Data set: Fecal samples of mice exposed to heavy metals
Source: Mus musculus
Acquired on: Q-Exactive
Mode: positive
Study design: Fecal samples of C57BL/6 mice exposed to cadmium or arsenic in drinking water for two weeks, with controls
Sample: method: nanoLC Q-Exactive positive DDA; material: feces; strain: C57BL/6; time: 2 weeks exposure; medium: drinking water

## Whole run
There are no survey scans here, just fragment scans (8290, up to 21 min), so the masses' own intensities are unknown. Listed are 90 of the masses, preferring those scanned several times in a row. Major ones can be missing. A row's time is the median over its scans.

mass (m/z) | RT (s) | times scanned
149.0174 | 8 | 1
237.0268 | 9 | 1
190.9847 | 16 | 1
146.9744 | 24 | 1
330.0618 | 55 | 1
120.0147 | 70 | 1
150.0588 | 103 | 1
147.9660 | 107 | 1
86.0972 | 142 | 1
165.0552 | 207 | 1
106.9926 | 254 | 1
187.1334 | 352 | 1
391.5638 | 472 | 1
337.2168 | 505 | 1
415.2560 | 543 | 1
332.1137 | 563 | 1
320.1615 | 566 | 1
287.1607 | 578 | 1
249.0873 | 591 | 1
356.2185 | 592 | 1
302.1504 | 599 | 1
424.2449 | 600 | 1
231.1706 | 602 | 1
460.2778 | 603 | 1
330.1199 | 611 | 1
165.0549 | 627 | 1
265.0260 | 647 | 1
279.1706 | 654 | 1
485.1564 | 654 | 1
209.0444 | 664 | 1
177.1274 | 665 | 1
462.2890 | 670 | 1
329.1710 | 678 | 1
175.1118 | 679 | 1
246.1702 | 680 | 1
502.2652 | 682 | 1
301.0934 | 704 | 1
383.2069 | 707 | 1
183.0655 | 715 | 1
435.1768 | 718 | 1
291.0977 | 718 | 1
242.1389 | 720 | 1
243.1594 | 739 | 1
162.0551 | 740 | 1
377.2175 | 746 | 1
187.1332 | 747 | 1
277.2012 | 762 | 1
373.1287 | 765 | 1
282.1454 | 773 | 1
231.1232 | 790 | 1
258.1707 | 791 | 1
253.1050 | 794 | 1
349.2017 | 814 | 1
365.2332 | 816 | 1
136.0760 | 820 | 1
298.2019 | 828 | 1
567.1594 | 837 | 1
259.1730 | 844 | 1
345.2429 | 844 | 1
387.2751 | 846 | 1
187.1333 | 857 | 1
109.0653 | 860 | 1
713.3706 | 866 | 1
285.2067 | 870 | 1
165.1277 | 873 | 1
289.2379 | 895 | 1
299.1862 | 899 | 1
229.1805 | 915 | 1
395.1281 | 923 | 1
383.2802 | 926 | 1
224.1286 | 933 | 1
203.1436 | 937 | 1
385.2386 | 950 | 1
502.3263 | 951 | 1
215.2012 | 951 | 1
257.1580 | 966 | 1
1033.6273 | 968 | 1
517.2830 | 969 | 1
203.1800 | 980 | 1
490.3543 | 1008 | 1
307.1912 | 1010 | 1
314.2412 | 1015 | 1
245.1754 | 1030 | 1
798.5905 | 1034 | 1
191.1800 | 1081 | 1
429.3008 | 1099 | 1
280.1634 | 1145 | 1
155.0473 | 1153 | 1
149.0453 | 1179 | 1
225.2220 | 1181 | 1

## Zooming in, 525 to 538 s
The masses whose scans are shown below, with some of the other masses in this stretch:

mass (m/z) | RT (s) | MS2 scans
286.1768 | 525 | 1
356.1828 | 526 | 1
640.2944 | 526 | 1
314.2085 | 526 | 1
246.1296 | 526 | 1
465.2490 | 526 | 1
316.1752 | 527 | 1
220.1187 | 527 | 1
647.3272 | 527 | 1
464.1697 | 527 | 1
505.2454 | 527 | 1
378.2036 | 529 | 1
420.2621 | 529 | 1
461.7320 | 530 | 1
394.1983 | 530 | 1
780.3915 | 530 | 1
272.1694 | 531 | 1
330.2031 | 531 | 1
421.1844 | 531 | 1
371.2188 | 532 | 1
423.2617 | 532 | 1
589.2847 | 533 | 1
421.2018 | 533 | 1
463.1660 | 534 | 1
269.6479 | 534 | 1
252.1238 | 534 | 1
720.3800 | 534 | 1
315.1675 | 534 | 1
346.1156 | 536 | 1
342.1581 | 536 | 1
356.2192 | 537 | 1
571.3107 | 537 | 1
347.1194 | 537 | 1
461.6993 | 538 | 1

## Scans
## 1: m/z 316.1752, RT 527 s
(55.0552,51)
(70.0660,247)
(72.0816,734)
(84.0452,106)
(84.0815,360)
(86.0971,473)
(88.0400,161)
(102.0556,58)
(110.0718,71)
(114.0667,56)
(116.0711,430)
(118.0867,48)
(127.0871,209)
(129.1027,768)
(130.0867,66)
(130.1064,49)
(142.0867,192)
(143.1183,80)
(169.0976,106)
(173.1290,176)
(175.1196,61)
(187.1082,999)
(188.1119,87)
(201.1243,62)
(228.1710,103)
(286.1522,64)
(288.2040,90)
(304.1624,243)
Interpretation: Fragments with one fitting formula: 116.0711 C5H10NO2+, 114.0667 C4H8N3O+, 110.0718 C5H8N3+, 102.0556 C4H8NO2+, 88.0400 C3H6NO2+, 86.0971 C5H12N+, 84.0815 C5H10N+, 84.0452 C4H6NO+, 72.0816 C4H10N+, 70.0660 C4H8N+, 55.0552 C4H7+. Often a marker: 86.0971 (leucine or isoleucine immonium), 84.0815 (lysine or pipecolate immonium), 70.0660 (proline immonium); isomers are possible.

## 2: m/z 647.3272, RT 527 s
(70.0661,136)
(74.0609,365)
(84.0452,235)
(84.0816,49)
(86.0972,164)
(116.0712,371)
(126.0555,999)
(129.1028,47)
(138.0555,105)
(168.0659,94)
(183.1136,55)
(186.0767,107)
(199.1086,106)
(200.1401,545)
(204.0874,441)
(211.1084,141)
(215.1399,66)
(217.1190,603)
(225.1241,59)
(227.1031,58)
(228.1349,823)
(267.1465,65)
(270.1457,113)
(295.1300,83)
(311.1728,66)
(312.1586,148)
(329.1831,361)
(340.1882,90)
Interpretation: Ion formula C27H47N6O12+; adduct and structure open. (p = 1.00).
Assigned peaks:
  70.0661 C4H8N+
  74.0609 C3H8NO+
  84.0452 C4H6NO+
  84.0816 C5H10N+
  86.0972 C5H12N+
  116.0712 C5H10NO2+
  126.0555 C6H8NO2+
  129.1028 C6H13N2O+
  138.0555 C7H8NO2+
  168.0659 C8H10NO3+
  183.1136 C9H15N2O2+
  186.0767 C8H12NO4+
  199.1086 C9H15N2O3+
  200.1401 C9H18N3O2+
  204.0874 C8H14NO5+
  211.1084 C10H15N2O3+
  215.1399 C10H19N2O3+
  217.1190 C9H17N2O4+
  225.1241 C11H17N2O3+
  227.1031 C10H15N2O4+
  228.1349 C10H18N3O3+
  270.1457 C12H20N3O4+
  295.1300 C14H19N2O5+
  340.1882 C16H26N3O5+

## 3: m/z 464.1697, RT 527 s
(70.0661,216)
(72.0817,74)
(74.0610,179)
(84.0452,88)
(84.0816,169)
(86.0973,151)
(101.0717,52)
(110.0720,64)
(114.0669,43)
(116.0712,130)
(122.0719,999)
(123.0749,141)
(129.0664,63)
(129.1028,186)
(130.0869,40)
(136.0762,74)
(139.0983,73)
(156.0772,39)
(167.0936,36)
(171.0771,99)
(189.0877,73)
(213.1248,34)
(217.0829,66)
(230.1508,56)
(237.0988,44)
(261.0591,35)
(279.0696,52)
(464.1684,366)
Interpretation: Fragments with one fitting formula: 171.0771 C7H11N2O3+, 139.0983 C6H11N4+, 129.0664 C5H9N2O2+, 122.0719 C6H8N3+, 116.0712 C5H10NO2+, 110.0720 C5H8N3+, 101.0717 C4H9N2O+, 86.0973 C5H12N+, 84.0816 C5H10N+, 84.0452 C4H6NO+, 74.0610 C3H8NO+, 72.0817 C4H10N+, 70.0661 C4H8N+. Often a marker: 86.0973 (leucine or isoleucine immonium), 84.0816 (lysine or pipecolate immonium), 70.0661 (proline immonium); isomers are possible.

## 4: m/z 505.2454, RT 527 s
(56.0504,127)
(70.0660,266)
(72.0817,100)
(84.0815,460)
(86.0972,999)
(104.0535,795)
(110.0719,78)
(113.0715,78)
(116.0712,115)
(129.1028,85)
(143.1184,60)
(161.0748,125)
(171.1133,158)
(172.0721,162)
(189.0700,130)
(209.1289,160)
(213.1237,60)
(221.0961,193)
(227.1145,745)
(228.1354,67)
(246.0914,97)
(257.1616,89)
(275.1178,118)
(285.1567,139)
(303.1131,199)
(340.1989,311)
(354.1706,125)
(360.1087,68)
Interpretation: Ion C20H37N6O7S+, likely [M+H]+ of C20H36N6O7S; structure open. (p = 0.98).
Assigned peaks:
  56.0504 C3H6N+
  70.0660 C4H8N+
  72.0817 C4H10N+
  84.0815 C5H10N+
  86.0972 C5H12N+
  104.0535 C4H10NS+
  110.0719 C5H8N3+
  113.0715 C5H9N2O+
  116.0712 C5H10NO2+
  129.1028 C6H13N2O+
  143.1184 C7H15N2O+
  161.0748 C6H13N2OS+
  171.1133 C8H15N2O2+
  172.0721 C6H10N3O3+
  189.0700 C7H13N2O2S+
  209.1289 C11H17N2O2+
  213.1237 C10H17N2O3+
  228.1354 C10H18N3O3+
  257.1616 C11H21N4O3+
  275.1178 C10H19N4O3S+
  285.1567 C12H21N4O4+
  303.1131 C11H19N4O4S+
  340.1989 C15H26N5O4+
  354.1706 C13H28N3O6S+

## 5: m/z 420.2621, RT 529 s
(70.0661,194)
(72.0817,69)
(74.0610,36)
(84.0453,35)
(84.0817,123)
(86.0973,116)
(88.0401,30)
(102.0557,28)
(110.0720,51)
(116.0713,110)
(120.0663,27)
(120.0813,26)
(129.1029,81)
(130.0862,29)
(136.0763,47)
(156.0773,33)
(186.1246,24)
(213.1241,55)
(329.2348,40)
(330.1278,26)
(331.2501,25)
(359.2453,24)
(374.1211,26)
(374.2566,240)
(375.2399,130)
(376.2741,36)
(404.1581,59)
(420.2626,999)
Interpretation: Precursor loses CO2 to 376.2741, CH2O2 to 374.2566. Fragments with one fitting formula: 156.0773 C6H10N3O2+, 120.0813 C8H10N+, 120.0663 C4H10NO3+, 116.0713 C5H10NO2+, 110.0720 C5H8N3+, 102.0557 C4H8NO2+, 88.0401 C3H6NO2+, 86.0973 C5H12N+, 84.0817 C5H10N+, 84.0453 C4H6NO+, 74.0610 C3H8NO+, 72.0817 C4H10N+, 70.0661 C4H8N+. Often a marker: 110.0720 (histidine immonium), 86.0973 (leucine or isoleucine immonium), 84.0817 (lysine or pipecolate immonium); isomers are possible. Formula candidates: C21H34N5O4+ 0.35.

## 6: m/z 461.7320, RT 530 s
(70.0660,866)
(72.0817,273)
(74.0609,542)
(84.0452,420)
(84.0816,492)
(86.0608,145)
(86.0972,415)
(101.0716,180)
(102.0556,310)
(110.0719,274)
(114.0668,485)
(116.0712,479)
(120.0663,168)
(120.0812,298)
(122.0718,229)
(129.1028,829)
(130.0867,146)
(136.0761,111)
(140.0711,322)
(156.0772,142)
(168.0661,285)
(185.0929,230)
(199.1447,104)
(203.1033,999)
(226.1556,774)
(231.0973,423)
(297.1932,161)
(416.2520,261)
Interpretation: Fragments with one fitting formula: 156.0772 C6H10N3O2+, 122.0718 C6H8N3+, 120.0812 C8H10N+, 120.0663 C4H10NO3+, 116.0712 C5H10NO2+, 114.0668 C4H8N3O+, 110.0719 C5H8N3+, 102.0556 C4H8NO2+, 101.0716 C4H9N2O+, 86.0972 C5H12N+, 86.0608 C4H8NO+, 84.0816 C5H10N+, 84.0452 C4H6NO+, 74.0609 C3H8NO+, 72.0817 C4H10N+, 70.0660 C4H8N+. Often a marker: 120.0812 (phenylalanine immonium), 110.0719 (histidine immonium), 84.0816 (lysine or pipecolate immonium); isomers are possible.

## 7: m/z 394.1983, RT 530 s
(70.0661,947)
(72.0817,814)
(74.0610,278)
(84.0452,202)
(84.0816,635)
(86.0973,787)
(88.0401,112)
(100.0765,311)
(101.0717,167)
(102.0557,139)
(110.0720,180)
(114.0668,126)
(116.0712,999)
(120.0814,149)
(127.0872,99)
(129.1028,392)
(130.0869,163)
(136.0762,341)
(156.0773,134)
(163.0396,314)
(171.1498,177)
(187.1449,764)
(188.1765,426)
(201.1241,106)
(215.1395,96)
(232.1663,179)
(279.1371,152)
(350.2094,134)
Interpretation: Tentative composition C19H28N3O6+. (p = 0.54). Class: Carboxylic acids and derivatives.
Assigned peaks:
  70.0661 C4H8N+
  72.0817 C4H10N+
  74.0610 C3H8NO+
  84.0452 C4H6NO+
  84.0816 C5H10N+
  86.0973 C5H12N+
  88.0401 C3H6NO2+
  100.0765 C5H10NO+
  101.0717 C4H9N2O+
  102.0557 C4H8NO2+
  110.0720 C5H8N3+
  114.0668 C4H8N3O+
  116.0712 C5H10NO2+
  120.0814 C8H10N+
  127.0872 C6H11N2O+
  129.1028 C6H13N2O+
  130.0869 C6H12NO2+
  136.0762 C8H10NO+
  156.0773 C6H10N3O2+
  163.0396 C9H7O3+
  171.1498 C9H19N2O+
  187.1449 C9H19N2O2+
  188.1765 C9H22N3O+
  201.1241 C9H17N2O3+
  215.1395 C10H19N2O3+
  232.1663 C10H22N3O3+
  279.1371 C17H17N3O+•
  350.2094 C18H28N3O4+ loss of CO2

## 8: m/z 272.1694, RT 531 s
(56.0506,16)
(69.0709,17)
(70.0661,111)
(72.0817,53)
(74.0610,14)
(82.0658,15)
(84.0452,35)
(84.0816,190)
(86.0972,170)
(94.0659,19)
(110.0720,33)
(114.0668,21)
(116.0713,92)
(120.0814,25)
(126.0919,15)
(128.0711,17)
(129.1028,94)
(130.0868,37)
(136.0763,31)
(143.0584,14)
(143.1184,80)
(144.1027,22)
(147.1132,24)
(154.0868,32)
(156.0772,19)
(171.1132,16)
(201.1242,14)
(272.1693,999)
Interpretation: Fragments with one fitting formula: 147.1132 C6H15N2O2+, 144.1027 C7H14NO2+, 116.0713 C5H10NO2+, 94.0659 C6H8N+, 86.0972 C5H12N+, 84.0816 C5H10N+, 84.0452 C4H6NO+, 82.0658 C5H8N+, 74.0610 C3H8NO+, 72.0817 C4H10N+, 70.0661 C4H8N+, 69.0709 C5H9+, 56.0506 C3H6N+. Often a marker: 86.0972 (leucine or isoleucine immonium), 84.0816 (lysine or pipecolate immonium), 84.0452 (glutamate or glutamine fragment); isomers are possible. Formula candidates: C14H26NO2S+ 0.08.

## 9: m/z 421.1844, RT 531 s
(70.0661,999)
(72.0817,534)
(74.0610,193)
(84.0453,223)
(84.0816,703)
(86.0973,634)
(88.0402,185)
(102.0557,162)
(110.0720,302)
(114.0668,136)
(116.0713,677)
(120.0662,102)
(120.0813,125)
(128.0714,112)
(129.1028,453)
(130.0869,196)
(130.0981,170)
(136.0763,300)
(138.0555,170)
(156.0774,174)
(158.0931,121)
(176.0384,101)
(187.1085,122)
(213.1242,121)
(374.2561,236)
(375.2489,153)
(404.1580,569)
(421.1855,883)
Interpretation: Precursor loses NH3 to 404.1580. Fragments with one fitting formula: 158.0931 C6H12N3O2+, 156.0774 C6H10N3O2+, 130.0981 C5H12N3O+, 128.0714 C6H10NO2+, 120.0813 C8H10N+, 120.0662 C4H10NO3+, 116.0713 C5H10NO2+, 114.0668 C4H8N3O+, 110.0720 C5H8N3+, 102.0557 C4H8NO2+, 88.0402 C3H6NO2+, 86.0973 C5H12N+, 84.0816 C5H10N+, 84.0453 C4H6NO+, 74.0610 C3H8NO+, 72.0817 C4H10N+, 70.0661 C4H8N+. Often a marker: 110.0720 (histidine immonium), 86.0973 (leucine or isoleucine immonium), 84.0816 (lysine or pipecolate immonium); isomers are possible. Formula candidates: C18H25N6O6+ 0.44.

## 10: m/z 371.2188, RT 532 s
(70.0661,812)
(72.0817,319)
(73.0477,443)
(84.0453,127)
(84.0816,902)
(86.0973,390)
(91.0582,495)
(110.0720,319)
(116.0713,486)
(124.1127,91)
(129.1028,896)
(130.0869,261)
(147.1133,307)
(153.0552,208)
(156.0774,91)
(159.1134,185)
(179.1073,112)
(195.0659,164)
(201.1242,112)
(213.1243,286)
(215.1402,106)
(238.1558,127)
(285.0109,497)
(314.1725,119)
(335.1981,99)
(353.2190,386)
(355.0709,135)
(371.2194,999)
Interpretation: Precursor loses 2 H2O to 335.1981. Fragments with one fitting formula: 156.0774 C6H10N3O2+, 147.1133 C6H15N2O2+, 124.1127 C8H14N+, 116.0713 C5H10NO2+, 86.0973 C5H12N+, 84.0816 C5H10N+, 84.0453 C4H6NO+, 72.0817 C4H10N+, 70.0661 C4H8N+. Often a marker: 86.0973 (leucine or isoleucine immonium), 84.0816 (lysine or pipecolate immonium), 70.0661 (proline immonium); isomers are possible. Formula candidates: C18H31N2O6+ 0.21.

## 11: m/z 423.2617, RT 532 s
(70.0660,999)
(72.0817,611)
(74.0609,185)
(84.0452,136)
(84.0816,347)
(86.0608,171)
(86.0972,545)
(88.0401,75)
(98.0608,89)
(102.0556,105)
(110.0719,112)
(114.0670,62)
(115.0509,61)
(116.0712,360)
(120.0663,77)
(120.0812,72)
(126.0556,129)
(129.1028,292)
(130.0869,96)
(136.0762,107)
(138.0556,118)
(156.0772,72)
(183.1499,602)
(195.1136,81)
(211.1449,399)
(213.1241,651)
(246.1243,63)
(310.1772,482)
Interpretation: Ion C21H35N4O5+, likely [M+H]+ of C21H34N4O5; structure open. (p = 0.94). Class: Polypeptides.
Possible structures for C21H34N4O5 [M+H]+ (probability):
  CC(C)CC(N)C(=O)N1CCCC1C(=O)N1CCCC1C(=O)N1CCCC1C(=O)O (in silico): 11%
  CCC(C)C(N)C(=O)N1CCCC1C(=O)N1CCCC1C(=O)N1CCCC1C(=O)O (in silico): 8%
  something else: 81%
Assigned peaks:
  70.0660 C4H8N+
  72.0817 C4H10N+
  74.0609 C3H8NO+
  84.0452 C4H6NO+
  84.0816 C5H10N+
  86.0608 C4H8NO+
  86.0972 C5H12N+
  88.0401 C3H6NO2+
  98.0608 C5H8NO+
  102.0556 C4H8NO2+
  110.0719 C5H8N3+
  114.0670 C4H8N3O+
  115.0509 C4H7N2O2+
  116.0712 C5H10NO2+
  120.0663 C4H10NO3+
  120.0812 C8H10N+
  126.0556 C6H8NO2+
  129.1028 C6H13N2O+
  130.0869 C6H12NO2+
  136.0762 C8H10NO+
  138.0556 C7H8NO2+
  156.0772 C6H10N3O2+
  183.1499 C10H19N2O+
  195.1136 C10H15N2O2+
  211.1449 C11H19N2O2+
  213.1241 C10H17N2O3+
  246.1243 C13H16N3O2+
  310.1772 C15H24N3O4+

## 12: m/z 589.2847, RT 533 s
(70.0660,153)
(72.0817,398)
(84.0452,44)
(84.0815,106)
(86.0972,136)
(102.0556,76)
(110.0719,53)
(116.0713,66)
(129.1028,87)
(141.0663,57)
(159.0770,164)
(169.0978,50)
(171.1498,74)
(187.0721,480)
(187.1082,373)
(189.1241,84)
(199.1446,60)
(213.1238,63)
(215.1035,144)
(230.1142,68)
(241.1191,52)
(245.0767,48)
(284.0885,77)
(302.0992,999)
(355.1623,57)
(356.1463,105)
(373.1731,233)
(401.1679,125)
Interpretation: Ion C24H41N6O11+, likely [M+H]+ of C24H40N6O11; structure open. (p = 0.89). Class: Carboxylic acids and derivatives. A better scan would help confirm this.
Assigned peaks:
  70.0660 C4H8N+
  72.0817 C4H10N+
  84.0452 C4H6NO+
  84.0815 C5H10N+
  86.0972 C5H12N+
  102.0556 C4H8NO2+
  110.0719 C5H8N3+
  116.0713 C5H10NO2+
  129.1028 C6H13N2O+
  141.0663 C6H9N2O2+
  159.0770 C6H11N2O3+
  169.0978 C8H13N2O2+
  171.1498 C9H19N2O+
  187.0721 C7H11N2O4+
  187.1082 C8H15N2O3+
  189.1241 C8H17N2O3+
  199.1446 C10H19N2O2+
  213.1238 C10H17N2O3+
  215.1035 C9H15N2O4+
  230.1142 C9H16N3O4+
  241.1191 C11H17N2O4+
  284.0885 C11H14N3O6+
  356.1463 C15H22N3O7+
  401.1679 C16H25N4O8+

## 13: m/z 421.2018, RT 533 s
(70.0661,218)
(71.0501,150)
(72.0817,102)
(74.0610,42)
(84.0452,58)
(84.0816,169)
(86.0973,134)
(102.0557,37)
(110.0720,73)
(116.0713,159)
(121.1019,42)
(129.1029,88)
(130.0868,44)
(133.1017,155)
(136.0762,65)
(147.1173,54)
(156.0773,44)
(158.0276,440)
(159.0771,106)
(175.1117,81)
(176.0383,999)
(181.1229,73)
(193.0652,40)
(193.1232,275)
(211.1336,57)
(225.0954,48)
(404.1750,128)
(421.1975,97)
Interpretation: Formula candidates: C18H33N2O7S+ 0.75. Top candidate: [M+H]+ of C18H32N2O7S. If C18H33N2O7S+: assigned ions: 404.1750 C18H30NO7S+, 225.0954 C12H17O2S+, 211.1336 C12H19O3+, 193.1232 C12H17O2+, 181.1229 C11H17O2+, 176.0383 C6H10NO3S+, 159.0771 C6H11N2O3+, 158.0276 C6H8NO2S+, 147.1173 C11H15+, 136.0762 C8H10NO+, 133.1017 C10H13+, 130.0868 C6H12NO2+, 129.1029 C6H13N2O+, 121.1019 C9H13+, 116.0713 C5H10NO2+, 86.0973 C5H12N+, 84.0816 C5H10N+, 84.0452 C4H6NO+, 74.0610 C3H8NO+, 72.0817 C4H10N+, 71.0501 C4H7O+, 70.0661 C4H8N+.

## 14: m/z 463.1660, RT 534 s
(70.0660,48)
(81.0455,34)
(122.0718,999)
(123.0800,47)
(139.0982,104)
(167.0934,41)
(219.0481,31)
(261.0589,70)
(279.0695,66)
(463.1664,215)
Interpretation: Fragments with one fitting formula: 139.0982 C6H11N4+, 122.0718 C6H8N3+. Formula candidates: C21H27N4O6S+ 0.29.

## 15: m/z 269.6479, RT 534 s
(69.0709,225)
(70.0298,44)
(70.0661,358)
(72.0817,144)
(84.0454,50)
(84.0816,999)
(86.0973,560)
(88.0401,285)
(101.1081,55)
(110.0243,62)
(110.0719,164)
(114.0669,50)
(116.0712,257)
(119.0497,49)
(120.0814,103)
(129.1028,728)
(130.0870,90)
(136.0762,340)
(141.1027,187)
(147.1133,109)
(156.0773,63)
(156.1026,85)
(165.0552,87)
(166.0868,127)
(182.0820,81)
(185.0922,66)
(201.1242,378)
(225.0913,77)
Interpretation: Fragments with one fitting formula: 69.0709 C5H9+.

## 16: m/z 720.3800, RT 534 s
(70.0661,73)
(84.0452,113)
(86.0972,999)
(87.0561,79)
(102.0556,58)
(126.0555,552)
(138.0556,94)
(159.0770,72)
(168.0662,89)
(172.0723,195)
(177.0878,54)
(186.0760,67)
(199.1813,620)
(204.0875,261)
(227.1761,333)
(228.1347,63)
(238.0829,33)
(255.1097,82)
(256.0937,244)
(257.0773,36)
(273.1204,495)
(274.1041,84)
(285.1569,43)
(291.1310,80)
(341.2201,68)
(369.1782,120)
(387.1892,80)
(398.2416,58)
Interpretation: Ion C30H54N7O13+, likely [M+H]+ of C30H53N7O13; structure open. (p = 0.93).
Assigned peaks:
  70.0661 C4H8N+
  84.0452 C4H6NO+
  86.0972 C5H12N+
  87.0561 C3H7N2O+
  102.0556 C4H8NO2+
  126.0555 C6H8NO2+
  138.0556 C7H8NO2+
  159.0770 C6H11N2O3+
  168.0662 C8H10NO3+
  172.0723 C6H10N3O3+
  177.0878 C6H13N2O4+
  199.1813 C11H23N2O+
  204.0875 C8H14NO5+
  227.1761 C12H23N2O2+
  228.1347 C10H18N3O3+
  256.0937 C10H14N3O5+
  274.1041 C10H16N3O6+
  291.1310 C10H19N4O6+

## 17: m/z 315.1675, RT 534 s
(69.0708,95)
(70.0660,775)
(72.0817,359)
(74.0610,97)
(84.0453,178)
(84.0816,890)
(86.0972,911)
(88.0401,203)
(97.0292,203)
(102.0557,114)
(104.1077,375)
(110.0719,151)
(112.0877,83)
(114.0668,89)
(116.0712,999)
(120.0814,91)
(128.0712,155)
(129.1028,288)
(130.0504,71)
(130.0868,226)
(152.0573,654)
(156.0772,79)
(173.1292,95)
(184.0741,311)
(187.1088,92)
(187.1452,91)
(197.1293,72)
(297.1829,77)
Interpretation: Fragments with one fitting formula: 156.0772 C6H10N3O2+, 130.0504 C5H8NO3+, 120.0814 C8H10N+, 116.0712 C5H10NO2+, 114.0668 C4H8N3O+, 110.0719 C5H8N3+, 104.1077 C5H14NO+, 102.0557 C4H8NO2+, 97.0292 C5H5O2+, 88.0401 C3H6NO2+, 86.0972 C5H12N+, 84.0816 C5H10N+, 84.0453 C4H6NO+, 74.0610 C3H8NO+, 72.0817 C4H10N+, 70.0660 C4H8N+, 69.0708 C5H9+. Often a marker: 110.0719 (histidine immonium), 104.1077 (choline), 84.0816 (lysine or pipecolate immonium); isomers are possible. Formula candidates: C13H23N4O5+ 0.21.

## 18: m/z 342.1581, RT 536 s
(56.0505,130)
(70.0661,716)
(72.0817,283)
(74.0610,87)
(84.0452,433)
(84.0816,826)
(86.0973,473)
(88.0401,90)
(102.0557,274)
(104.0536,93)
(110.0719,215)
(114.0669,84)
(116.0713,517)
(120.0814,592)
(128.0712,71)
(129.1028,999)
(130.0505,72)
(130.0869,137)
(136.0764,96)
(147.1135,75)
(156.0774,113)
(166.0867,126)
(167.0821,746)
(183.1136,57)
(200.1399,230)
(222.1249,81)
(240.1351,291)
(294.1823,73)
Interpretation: Fragments with one fitting formula: 156.0774 C6H10N3O2+, 147.1135 C6H15N2O2+, 136.0764 C8H10NO+, 130.0505 C5H8NO3+, 120.0814 C8H10N+, 116.0713 C5H10NO2+, 114.0669 C4H8N3O+, 110.0719 C5H8N3+, 102.0557 C4H8NO2+, 88.0401 C3H6NO2+, 86.0973 C5H12N+, 84.0816 C5H10N+, 84.0452 C4H6NO+, 74.0610 C3H8NO+, 72.0817 C4H10N+, 70.0661 C4H8N+, 56.0505 C3H6N+. Often a marker: 120.0814 (phenylalanine immonium), 110.0719 (histidine immonium), 84.0816 (lysine or pipecolate immonium); isomers are possible.

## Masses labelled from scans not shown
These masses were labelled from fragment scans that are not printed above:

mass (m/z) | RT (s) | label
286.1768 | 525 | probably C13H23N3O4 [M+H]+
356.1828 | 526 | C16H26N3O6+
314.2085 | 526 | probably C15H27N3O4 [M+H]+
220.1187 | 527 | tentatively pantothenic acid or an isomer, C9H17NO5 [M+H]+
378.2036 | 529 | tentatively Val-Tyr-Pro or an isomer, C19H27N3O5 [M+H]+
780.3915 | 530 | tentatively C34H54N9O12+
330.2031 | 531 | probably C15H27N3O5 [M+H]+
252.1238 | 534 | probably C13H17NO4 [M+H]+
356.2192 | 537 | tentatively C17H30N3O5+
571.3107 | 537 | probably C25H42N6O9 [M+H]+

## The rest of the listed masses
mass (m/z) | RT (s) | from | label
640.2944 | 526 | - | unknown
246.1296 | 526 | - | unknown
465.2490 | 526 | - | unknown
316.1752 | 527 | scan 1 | unknown
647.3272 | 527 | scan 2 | C27H47N6O12+
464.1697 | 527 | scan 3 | unknown
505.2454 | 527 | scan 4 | probably C20H36N6O7S [M+H]+
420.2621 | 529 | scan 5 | unknown
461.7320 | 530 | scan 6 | unknown
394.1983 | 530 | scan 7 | tentatively C19H28N3O6+
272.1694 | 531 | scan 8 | unknown
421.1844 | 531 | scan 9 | unknown
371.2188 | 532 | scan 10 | unknown
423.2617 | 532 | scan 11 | probably C21H34N4O5 [M+H]+
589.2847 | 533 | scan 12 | probably C24H40N6O11 [M+H]+
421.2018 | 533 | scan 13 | unknown
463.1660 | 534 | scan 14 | unknown
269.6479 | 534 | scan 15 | unknown
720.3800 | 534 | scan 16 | probably C30H53N7O13 [M+H]+
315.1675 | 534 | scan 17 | unknown
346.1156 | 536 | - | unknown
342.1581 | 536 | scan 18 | unknown
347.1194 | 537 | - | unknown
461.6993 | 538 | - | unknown